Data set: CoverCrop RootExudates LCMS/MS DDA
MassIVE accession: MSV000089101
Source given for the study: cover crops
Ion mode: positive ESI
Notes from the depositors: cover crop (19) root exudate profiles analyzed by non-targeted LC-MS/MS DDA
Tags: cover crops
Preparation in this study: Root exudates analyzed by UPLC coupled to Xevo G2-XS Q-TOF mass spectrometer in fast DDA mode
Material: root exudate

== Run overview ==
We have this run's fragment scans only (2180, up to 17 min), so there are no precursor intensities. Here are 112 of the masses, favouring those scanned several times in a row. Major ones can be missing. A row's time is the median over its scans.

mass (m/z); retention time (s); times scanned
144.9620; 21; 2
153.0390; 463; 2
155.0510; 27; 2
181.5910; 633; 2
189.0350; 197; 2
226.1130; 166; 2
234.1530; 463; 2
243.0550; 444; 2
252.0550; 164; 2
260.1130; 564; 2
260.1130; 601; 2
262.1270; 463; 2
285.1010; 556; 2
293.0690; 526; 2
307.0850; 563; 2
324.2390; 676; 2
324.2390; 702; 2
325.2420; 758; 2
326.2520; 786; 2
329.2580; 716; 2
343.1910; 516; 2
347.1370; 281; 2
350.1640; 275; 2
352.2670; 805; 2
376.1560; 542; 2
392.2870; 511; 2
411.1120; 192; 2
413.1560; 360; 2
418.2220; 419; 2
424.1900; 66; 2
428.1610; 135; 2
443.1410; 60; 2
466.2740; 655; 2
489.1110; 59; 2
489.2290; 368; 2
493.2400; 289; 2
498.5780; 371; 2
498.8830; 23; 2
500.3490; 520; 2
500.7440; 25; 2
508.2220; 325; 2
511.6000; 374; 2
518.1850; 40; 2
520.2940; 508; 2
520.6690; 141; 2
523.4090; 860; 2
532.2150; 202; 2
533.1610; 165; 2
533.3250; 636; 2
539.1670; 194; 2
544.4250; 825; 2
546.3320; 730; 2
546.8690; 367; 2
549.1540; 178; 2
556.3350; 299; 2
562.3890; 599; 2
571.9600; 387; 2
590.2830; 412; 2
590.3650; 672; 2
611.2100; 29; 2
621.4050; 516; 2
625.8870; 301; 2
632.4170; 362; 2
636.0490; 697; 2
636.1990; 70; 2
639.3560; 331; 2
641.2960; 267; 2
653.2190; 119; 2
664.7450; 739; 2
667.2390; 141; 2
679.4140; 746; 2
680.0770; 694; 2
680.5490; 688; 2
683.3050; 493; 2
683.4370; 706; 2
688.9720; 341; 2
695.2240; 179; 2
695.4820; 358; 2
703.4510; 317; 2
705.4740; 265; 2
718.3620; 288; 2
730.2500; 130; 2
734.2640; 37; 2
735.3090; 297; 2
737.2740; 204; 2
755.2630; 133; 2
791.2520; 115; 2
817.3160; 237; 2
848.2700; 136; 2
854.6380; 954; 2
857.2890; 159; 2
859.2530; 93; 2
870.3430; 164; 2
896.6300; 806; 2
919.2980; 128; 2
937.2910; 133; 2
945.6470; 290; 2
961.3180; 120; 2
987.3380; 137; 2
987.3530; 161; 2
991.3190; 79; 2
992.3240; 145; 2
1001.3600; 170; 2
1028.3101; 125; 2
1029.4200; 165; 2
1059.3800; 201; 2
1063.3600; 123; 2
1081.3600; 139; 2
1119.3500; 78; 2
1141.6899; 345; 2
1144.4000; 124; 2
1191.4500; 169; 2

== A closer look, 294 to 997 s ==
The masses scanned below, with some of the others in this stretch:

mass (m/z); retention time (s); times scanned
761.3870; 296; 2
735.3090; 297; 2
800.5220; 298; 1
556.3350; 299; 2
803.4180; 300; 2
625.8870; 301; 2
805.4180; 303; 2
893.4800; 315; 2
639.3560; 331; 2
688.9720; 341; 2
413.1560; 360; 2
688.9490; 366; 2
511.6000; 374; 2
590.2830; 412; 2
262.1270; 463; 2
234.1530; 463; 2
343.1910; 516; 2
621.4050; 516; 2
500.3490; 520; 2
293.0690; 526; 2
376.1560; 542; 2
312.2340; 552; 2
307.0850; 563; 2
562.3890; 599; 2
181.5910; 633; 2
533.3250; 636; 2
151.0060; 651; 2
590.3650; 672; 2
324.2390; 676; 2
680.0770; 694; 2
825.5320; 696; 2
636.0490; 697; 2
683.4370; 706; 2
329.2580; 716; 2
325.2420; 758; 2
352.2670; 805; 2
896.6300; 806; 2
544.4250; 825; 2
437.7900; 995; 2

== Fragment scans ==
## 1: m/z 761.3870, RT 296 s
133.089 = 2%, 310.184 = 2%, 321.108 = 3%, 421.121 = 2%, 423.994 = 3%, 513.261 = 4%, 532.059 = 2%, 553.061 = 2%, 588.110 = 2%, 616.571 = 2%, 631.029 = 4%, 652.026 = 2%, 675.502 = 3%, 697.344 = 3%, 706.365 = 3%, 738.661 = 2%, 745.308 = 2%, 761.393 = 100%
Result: Tentative composition C32H66KO17+. This ion alone may not settle the call.

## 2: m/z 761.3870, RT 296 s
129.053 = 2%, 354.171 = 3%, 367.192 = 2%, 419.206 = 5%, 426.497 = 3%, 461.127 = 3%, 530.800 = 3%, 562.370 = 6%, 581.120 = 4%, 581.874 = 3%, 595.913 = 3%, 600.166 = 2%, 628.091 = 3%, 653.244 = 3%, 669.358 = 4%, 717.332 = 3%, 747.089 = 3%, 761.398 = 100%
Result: Tentative composition C32H66KO17+. This ion alone may not settle the call.

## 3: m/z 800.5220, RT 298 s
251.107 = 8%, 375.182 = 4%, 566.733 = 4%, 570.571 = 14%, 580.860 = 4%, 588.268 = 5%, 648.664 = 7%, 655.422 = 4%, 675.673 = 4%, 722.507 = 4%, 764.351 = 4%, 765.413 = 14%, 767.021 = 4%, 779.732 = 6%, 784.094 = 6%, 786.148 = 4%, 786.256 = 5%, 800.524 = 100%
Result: Tentative composition C46H75NO8P+.

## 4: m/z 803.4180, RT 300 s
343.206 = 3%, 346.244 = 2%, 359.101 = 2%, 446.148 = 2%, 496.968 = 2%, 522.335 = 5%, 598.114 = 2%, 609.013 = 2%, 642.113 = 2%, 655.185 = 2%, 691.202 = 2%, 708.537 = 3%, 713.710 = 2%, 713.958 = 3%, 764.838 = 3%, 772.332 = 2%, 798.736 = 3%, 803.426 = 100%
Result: Tentative composition C41H64NaO14+.

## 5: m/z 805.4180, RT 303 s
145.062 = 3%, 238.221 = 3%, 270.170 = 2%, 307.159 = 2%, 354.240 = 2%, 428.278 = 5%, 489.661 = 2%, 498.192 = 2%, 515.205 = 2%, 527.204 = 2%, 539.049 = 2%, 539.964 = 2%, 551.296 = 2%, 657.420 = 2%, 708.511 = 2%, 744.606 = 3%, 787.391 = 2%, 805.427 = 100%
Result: Tentative composition C34H70KO18+. This ion alone may not settle the call.

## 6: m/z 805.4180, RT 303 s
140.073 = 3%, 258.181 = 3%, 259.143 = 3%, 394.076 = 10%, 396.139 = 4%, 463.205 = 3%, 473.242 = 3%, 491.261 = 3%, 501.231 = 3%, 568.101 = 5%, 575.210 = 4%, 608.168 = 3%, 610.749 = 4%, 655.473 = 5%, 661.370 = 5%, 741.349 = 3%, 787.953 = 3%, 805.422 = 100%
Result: Tentative composition C34H70KO18+. This ion alone may not settle the call.

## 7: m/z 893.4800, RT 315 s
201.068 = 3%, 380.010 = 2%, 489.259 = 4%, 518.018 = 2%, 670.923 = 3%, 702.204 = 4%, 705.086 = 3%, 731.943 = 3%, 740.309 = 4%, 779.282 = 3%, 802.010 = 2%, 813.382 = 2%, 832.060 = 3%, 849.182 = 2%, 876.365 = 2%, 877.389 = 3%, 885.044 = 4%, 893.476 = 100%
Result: Tentative composition C38H78KO20+. This ion alone may not settle the call.

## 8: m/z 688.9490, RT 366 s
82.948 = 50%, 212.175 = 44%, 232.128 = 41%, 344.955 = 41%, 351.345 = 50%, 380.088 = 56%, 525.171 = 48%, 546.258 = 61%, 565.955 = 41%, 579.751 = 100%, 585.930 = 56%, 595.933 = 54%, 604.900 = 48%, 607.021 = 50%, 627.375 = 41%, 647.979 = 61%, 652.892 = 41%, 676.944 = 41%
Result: Reads as inorganic or metal-containing ion.

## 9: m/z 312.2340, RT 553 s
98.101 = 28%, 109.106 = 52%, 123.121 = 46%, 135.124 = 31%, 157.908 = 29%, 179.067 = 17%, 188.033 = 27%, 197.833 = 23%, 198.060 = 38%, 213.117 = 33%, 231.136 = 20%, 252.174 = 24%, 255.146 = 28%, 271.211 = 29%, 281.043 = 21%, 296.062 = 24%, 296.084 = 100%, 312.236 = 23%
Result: Tentative composition C21H30NO+.

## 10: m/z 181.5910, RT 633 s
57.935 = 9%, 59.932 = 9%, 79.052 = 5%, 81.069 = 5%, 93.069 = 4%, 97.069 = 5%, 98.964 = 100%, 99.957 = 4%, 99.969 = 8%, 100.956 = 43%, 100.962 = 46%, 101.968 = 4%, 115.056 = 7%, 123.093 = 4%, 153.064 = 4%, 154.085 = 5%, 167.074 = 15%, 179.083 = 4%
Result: Reads as inorganic or metal-containing ion.

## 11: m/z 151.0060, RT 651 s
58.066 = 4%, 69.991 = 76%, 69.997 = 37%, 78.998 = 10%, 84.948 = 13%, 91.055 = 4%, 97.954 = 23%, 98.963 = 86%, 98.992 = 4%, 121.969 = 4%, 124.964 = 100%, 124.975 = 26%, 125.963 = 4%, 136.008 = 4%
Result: Reads as inorganic or metal-containing ion.

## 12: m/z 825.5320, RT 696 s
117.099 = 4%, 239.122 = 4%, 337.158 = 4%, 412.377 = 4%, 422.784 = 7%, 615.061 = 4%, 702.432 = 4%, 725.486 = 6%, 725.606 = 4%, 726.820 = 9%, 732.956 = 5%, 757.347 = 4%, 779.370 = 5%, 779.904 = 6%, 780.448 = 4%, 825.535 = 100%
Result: Tentative composition C40H82KO14+. This ion alone may not settle the call.

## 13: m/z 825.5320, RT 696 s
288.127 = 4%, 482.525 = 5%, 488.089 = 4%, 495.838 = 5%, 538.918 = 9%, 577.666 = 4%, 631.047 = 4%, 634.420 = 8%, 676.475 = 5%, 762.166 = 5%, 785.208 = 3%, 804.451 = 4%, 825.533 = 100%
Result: Tentative composition C40H82KO14+. This ion alone may not settle the call.

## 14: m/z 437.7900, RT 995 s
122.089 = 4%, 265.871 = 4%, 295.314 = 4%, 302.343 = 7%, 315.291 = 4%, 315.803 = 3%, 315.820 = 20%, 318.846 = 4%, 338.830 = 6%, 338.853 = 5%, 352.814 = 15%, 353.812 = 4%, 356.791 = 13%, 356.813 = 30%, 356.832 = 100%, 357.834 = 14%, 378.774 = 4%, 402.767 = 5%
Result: Reads as inorganic or metal-containing ion.

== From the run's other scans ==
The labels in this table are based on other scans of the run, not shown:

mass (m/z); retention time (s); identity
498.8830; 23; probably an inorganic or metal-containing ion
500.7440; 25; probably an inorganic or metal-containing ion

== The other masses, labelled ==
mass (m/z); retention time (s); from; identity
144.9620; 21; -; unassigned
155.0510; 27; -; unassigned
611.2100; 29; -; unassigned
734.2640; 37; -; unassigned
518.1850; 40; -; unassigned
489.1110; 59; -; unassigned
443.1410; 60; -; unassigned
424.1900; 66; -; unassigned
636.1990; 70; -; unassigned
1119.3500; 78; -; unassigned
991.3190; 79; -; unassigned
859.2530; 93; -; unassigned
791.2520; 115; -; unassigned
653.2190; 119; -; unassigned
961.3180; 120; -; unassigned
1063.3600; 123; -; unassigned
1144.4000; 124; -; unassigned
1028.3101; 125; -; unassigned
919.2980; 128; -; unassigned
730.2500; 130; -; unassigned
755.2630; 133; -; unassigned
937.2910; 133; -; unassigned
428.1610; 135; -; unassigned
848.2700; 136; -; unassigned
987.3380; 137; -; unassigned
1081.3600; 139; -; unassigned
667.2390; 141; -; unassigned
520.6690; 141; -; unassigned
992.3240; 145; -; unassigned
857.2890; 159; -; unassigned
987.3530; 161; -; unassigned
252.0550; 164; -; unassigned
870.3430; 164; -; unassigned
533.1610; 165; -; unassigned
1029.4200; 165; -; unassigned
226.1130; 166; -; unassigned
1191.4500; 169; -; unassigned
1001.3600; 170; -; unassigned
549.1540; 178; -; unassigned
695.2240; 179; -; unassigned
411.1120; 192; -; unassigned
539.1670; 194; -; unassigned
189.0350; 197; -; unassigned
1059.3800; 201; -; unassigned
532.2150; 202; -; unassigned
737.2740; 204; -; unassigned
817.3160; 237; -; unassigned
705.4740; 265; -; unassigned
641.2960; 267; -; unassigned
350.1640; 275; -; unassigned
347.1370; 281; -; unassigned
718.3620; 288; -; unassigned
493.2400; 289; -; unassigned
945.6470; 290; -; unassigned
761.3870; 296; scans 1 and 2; tentatively C32H66KO17+
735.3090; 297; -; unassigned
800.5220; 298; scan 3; tentatively C46H75NO8P+
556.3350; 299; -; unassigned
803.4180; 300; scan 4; tentatively C41H64NaO14+
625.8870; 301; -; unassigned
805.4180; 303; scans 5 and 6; tentatively C34H70KO18+
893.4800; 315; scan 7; tentatively C38H78KO20+
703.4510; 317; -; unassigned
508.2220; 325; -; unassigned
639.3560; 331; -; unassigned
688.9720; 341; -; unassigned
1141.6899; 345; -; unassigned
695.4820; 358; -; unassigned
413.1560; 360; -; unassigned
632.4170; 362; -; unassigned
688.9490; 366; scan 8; probably an inorganic or metal-containing ion
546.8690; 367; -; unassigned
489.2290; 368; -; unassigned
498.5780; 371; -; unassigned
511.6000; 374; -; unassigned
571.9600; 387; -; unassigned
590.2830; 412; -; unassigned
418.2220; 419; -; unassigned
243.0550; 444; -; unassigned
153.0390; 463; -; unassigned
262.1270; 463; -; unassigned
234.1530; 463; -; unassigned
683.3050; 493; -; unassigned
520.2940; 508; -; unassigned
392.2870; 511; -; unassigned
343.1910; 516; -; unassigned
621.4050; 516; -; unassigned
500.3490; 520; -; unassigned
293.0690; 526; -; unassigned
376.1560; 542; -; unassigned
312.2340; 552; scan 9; tentatively C21H30NO+
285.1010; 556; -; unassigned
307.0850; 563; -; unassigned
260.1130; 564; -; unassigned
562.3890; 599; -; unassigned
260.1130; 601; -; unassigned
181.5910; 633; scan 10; probably an inorganic or metal-containing ion
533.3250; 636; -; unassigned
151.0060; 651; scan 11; probably an inorganic or metal-containing ion
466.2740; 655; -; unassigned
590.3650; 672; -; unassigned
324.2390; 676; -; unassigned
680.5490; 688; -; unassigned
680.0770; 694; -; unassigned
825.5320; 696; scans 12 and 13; tentatively C40H82KO14+
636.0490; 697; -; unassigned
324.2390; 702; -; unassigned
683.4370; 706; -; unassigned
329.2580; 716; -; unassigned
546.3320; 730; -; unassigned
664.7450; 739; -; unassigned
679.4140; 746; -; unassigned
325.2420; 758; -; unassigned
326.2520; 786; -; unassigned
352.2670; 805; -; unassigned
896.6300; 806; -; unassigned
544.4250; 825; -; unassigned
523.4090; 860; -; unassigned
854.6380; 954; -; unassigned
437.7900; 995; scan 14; probably an inorganic or metal-containing ion